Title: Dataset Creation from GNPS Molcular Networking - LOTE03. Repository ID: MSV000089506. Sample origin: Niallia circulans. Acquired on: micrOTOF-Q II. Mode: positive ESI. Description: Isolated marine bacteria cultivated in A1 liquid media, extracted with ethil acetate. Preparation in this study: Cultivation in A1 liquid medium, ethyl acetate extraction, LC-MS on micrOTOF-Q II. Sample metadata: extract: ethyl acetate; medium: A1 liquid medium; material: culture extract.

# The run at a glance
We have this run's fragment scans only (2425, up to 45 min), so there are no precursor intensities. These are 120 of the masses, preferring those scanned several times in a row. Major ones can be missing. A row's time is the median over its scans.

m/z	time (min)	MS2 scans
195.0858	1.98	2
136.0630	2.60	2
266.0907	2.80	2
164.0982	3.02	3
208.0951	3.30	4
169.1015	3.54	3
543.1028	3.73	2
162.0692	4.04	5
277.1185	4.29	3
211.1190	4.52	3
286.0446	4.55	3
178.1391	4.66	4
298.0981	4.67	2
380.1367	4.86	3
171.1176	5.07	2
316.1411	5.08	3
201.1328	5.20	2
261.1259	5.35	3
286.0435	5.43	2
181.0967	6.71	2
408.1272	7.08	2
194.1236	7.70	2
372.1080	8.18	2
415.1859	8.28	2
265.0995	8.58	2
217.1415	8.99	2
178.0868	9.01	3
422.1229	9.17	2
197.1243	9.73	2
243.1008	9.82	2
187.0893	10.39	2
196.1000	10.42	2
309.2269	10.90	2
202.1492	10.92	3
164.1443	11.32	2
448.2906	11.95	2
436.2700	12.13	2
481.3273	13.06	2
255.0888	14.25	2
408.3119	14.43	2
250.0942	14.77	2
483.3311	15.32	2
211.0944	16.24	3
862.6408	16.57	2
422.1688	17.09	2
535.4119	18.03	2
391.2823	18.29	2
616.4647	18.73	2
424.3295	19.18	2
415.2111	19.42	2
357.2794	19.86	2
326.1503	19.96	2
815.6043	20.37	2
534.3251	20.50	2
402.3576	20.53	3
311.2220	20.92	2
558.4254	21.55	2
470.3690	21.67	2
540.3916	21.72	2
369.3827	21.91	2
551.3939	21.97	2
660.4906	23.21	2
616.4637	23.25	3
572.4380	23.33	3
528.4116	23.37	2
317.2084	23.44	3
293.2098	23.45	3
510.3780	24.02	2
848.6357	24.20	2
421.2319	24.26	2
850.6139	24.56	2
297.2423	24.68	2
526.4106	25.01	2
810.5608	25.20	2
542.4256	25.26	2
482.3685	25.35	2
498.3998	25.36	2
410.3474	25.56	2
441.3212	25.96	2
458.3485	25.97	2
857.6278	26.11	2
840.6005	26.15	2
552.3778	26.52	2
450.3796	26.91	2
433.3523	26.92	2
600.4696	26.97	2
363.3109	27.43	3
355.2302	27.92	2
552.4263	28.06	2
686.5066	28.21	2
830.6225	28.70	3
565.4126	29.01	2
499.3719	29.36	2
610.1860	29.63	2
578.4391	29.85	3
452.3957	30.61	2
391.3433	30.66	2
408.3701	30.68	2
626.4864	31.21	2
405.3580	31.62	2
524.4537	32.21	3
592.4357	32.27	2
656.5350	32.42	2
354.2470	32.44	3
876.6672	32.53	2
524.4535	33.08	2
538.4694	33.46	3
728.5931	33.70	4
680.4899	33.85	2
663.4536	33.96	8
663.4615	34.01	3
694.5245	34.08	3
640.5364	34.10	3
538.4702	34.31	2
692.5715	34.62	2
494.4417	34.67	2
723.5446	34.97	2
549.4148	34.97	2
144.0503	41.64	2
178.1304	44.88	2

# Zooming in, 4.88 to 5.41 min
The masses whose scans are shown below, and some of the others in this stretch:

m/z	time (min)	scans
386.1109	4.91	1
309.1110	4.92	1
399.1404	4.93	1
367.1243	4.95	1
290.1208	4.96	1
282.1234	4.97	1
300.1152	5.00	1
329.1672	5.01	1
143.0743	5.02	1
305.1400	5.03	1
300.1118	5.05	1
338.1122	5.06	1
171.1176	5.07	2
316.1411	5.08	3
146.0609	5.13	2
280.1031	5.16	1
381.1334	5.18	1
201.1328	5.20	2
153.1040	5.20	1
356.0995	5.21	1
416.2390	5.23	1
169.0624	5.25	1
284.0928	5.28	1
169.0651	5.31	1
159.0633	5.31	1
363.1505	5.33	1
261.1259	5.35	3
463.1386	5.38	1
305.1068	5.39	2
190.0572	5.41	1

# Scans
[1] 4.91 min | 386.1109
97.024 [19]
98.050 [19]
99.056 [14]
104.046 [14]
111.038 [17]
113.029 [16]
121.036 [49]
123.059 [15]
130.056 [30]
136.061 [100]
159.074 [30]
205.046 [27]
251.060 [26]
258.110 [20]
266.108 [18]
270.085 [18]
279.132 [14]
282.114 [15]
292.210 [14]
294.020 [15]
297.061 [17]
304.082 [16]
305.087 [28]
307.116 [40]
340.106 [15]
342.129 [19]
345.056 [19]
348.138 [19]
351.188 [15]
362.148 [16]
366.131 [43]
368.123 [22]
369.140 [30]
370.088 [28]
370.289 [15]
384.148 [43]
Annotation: Mass differences fit CH2O2 to 340.106. Fragments with one fitting formula: 99.056 C4H7N2O+. Formula: undetermined. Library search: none.

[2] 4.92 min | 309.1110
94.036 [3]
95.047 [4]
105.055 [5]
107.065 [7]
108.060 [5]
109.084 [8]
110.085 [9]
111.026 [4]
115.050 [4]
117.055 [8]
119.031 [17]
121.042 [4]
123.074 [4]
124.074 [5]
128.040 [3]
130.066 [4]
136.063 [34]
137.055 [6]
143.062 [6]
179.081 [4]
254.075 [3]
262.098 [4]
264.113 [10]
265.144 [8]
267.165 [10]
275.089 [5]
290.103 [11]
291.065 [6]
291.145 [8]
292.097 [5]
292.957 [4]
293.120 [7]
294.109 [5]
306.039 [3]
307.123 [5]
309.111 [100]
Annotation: Fragments with one fitting formula: 130.066 C9H8N+, 117.055 C5H9O3+, 115.050 C4H7N2O2+, 105.055 C4H9O3+. Formula: undetermined. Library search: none.

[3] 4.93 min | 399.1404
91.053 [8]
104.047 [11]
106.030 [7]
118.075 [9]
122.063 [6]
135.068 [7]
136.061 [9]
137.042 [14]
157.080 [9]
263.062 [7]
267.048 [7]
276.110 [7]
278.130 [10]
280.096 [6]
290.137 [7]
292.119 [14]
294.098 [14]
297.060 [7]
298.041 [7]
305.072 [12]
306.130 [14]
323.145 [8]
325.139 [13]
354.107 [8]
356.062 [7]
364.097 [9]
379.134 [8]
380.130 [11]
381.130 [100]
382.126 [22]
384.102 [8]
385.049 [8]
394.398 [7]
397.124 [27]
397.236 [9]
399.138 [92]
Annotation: Mass differences fit H2O to 381.130, C2H2O3 to 325.139. Formula: undetermined. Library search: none.

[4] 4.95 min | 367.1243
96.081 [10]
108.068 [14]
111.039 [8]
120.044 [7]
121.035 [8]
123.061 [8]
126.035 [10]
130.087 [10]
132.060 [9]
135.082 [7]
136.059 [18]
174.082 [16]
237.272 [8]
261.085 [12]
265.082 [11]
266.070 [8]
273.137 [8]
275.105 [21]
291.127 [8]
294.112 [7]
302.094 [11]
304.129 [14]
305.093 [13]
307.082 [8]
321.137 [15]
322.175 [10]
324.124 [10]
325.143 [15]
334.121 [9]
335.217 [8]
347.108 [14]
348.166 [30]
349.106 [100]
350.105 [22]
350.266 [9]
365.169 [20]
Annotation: Fragments with one fitting formula: 135.082 C9H11O+, 130.087 C6H12NO2+, 96.081 C6H10N+. Formula: undetermined. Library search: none.

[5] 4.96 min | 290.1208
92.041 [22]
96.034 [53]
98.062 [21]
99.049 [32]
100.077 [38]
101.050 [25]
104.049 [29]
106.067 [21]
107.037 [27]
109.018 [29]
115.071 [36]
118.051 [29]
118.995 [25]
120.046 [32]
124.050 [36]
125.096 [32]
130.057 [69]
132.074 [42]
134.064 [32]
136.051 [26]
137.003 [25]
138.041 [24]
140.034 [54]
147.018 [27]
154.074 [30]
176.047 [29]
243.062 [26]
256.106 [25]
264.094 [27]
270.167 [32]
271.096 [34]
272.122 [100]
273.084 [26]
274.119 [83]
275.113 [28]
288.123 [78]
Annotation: Fragments with one fitting formula: 104.049 C7H6N+, 100.077 C5H10NO+. Formula: undetermined. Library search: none.

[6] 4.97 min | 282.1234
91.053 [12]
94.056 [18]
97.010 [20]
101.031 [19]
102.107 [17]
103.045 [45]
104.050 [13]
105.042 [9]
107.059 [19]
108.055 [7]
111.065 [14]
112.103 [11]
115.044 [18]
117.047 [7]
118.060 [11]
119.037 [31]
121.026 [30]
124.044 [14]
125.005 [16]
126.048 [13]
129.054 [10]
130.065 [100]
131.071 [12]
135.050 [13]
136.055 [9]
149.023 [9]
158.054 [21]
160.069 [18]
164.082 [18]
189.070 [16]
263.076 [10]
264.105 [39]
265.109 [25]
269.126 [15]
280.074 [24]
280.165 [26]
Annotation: Tentative composition C16H16N3O2+.

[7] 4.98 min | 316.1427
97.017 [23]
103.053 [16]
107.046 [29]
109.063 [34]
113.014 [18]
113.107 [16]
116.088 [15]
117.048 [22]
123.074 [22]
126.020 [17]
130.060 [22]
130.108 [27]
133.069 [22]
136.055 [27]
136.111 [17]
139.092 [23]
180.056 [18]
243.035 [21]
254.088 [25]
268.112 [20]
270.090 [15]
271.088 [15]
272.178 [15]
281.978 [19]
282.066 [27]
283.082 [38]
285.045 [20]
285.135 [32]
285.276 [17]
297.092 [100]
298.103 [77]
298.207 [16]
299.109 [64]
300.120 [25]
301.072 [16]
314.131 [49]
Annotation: Tentative composition C15H18N5O3+. This scan alone may not settle the call.

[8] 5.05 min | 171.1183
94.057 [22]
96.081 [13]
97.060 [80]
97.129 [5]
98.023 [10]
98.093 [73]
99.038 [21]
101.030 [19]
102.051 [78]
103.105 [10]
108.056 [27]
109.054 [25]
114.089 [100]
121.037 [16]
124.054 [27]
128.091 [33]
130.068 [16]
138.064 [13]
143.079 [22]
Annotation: Formula: undetermined. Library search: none.

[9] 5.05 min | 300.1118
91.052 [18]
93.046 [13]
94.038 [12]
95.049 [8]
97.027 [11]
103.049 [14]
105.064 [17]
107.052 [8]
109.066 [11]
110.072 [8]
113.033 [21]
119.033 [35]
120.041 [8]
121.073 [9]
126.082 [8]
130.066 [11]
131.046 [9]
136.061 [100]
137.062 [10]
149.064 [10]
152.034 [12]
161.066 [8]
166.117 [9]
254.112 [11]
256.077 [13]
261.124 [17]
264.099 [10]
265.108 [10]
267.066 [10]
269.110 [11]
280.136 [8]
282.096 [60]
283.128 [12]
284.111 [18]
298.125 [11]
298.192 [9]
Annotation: Fragments with one fitting formula: 130.066 C9H8N+, 109.066 C7H9O+. Formula: undetermined. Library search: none.

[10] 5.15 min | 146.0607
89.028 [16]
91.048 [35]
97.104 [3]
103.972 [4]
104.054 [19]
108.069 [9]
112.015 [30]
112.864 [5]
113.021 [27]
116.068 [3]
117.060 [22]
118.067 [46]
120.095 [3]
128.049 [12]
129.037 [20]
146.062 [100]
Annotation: Mass differences fit H2O to 128.049, CO to 118.067. Fragments with one fitting formula: 128.049 C9H6N+, 118.067 C8H8N+. Formula: undetermined. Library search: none.

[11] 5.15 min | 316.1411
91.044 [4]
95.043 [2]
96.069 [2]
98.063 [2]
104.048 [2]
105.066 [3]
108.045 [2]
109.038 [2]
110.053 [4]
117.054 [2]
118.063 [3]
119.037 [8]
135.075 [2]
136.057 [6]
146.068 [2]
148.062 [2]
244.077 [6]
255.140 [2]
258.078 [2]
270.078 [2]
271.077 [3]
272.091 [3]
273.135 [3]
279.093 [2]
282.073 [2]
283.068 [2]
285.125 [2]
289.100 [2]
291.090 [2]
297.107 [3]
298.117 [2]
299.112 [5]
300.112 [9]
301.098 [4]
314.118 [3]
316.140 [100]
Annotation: Likely formula C15H17N5O3 ([M+H]+, ion C15H18N5O3+).

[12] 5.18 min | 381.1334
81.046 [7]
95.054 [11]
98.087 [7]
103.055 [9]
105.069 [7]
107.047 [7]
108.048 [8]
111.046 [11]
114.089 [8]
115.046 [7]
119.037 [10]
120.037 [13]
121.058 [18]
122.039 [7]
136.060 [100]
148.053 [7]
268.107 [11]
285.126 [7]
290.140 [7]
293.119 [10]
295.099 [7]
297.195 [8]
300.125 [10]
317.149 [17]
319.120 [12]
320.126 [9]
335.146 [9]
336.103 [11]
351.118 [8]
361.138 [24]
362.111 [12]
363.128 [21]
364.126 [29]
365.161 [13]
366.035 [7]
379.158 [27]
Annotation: Fragments with one fitting formula: 103.055 C8H7+, 81.046 C4H5N2+. Formula: undetermined. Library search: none.

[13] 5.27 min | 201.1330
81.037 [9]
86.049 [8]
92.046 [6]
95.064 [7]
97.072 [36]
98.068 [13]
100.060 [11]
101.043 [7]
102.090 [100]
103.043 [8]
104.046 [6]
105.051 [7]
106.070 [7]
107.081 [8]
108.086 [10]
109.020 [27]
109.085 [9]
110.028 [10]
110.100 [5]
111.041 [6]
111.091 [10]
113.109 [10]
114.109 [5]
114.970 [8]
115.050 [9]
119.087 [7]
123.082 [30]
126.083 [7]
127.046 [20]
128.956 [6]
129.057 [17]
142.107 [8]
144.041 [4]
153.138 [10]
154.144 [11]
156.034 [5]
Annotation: Fragments with one fitting formula: 115.050 C4H7N2O2+, 107.081 C3H11N2O2+. Formula: undetermined. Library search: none.

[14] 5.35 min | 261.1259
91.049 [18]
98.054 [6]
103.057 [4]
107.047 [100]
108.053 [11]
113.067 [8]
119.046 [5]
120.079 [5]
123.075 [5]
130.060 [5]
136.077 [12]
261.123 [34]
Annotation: Tentative composition C14H17N2O3+. This scan alone may not settle the call. Much of the strong signal is not assigned to this ion.

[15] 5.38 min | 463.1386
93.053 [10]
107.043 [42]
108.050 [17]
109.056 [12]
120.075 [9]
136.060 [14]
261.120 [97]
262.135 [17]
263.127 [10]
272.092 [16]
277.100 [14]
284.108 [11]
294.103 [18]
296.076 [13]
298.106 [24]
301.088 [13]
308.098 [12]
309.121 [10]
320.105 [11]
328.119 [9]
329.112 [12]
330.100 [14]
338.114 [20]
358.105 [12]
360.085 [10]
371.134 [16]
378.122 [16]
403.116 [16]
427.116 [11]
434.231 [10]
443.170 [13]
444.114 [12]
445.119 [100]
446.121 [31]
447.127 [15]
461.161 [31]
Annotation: Mass differences fit 2 H2O to 427.116, C2H4O2 to 403.116, C6H10O5 to 301.088. Formula: undetermined. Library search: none.

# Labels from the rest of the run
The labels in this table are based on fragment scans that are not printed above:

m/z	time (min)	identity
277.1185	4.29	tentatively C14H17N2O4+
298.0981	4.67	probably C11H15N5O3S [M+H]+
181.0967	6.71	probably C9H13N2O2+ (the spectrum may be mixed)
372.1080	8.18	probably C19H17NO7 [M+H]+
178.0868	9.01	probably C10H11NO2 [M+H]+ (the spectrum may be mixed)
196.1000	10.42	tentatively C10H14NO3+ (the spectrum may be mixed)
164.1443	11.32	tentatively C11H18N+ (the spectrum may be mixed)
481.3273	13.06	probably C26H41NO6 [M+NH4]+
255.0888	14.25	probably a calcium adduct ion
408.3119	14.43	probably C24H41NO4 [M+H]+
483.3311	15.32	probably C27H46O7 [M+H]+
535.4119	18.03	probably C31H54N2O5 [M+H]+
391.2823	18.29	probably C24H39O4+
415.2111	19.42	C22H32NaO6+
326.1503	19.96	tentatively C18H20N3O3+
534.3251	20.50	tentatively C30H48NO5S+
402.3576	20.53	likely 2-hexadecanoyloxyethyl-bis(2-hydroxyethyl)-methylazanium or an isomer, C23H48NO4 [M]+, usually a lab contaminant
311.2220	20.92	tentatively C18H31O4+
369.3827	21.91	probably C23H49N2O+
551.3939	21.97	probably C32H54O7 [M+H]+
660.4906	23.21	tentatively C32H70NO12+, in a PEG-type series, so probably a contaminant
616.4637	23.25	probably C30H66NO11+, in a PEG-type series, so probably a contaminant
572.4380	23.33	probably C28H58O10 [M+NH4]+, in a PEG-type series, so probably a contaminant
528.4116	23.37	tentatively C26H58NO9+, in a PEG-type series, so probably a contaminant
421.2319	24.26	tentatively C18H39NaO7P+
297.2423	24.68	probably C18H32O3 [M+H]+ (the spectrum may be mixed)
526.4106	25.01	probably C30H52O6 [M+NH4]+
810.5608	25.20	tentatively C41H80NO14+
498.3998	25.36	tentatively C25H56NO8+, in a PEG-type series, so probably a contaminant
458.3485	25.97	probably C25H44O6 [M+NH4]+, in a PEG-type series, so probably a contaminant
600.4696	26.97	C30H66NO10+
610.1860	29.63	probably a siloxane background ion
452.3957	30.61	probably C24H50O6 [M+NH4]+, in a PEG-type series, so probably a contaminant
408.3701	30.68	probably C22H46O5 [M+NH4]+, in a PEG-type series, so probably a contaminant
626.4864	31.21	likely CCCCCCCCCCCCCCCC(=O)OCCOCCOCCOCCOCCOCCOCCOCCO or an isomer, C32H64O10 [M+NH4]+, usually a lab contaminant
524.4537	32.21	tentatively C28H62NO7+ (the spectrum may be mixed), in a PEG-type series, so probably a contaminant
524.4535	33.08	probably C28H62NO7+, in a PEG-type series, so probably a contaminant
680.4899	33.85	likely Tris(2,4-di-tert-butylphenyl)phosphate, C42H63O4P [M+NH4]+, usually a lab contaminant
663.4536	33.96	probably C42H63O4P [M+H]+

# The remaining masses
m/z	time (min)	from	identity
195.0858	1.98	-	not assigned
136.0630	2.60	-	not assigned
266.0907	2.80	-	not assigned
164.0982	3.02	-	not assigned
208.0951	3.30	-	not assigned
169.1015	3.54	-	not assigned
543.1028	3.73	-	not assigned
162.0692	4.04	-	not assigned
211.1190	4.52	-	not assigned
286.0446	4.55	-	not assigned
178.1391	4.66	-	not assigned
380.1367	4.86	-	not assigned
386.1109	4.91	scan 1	not assigned
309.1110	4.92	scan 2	not assigned
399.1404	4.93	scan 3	not assigned
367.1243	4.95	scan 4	not assigned
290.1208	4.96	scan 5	not assigned
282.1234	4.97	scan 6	tentatively C16H16N3O2+
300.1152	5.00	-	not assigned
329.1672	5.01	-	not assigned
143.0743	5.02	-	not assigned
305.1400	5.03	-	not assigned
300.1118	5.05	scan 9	not assigned
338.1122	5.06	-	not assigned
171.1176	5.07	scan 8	not assigned
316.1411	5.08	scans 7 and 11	probably C15H17N5O3 [M+H]+
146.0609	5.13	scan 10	not assigned
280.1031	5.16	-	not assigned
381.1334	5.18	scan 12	not assigned
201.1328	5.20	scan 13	not assigned
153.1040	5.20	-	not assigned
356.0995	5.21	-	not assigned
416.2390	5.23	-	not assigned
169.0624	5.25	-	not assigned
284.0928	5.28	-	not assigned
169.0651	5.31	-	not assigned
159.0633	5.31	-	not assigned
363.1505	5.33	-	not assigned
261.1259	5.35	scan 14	tentatively C14H17N2O3+ (the spectrum may be mixed)
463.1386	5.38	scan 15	not assigned
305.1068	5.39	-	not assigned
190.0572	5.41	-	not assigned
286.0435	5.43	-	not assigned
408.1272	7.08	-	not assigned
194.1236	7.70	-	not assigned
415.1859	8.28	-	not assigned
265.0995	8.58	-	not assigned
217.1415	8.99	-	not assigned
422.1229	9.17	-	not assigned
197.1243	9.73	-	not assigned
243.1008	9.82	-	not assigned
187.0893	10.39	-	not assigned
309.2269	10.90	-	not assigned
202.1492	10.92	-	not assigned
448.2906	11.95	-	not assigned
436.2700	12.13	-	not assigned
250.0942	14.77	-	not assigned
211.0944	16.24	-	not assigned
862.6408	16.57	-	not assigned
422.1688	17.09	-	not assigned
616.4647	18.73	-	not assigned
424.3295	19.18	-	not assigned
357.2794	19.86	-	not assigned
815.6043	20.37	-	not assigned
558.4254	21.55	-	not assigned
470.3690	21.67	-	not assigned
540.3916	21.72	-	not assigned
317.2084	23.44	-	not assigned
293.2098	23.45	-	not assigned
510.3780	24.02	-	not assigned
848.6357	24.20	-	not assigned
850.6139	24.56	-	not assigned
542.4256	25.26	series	likely an ethoxylated polymer, in a series with steps of C2H4O
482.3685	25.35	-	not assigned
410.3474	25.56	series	likely an ethoxylated polymer, in a series with steps of C2H4O
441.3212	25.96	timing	probably [M+H]+ of the molecule that gives 458.3485 (C25H44O6), in a PEG-type series, so probably a contaminant
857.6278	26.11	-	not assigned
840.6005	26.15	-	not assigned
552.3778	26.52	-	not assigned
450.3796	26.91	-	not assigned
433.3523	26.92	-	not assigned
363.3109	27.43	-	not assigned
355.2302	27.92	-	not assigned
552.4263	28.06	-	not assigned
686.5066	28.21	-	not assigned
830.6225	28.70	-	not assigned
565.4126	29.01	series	likely an ethoxylated polymer, in a series with steps of C2H4O
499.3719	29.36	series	likely an ethoxylated polymer, in a series with steps of C2H4O
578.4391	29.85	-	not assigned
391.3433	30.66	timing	probably [M+H]+ of the molecule that gives 408.3701 (C22H46O5), in a PEG-type series, so probably a contaminant
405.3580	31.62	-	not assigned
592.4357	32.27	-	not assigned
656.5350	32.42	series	likely an ethoxylated polymer, in a series with steps of C2H4O
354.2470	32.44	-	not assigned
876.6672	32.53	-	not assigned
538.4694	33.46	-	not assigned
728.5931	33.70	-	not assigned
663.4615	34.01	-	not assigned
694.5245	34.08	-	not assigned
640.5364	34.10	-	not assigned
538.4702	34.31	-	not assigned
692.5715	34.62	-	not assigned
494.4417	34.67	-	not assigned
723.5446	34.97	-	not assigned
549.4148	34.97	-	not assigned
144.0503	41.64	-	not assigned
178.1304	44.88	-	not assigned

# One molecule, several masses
- At 25.97 min, 2 masses probably come from one molecule, C25H44O6, in a PEG-type series, so probably a contaminant: 458.3485 [M+NH4]+ and 441.3212 [M+H]+.
- At 30.68 min, 2 masses probably come from one molecule, C22H46O5, in a PEG-type series, so probably a contaminant: 408.3701 [M+NH4]+ and 391.3433 [M+H]+.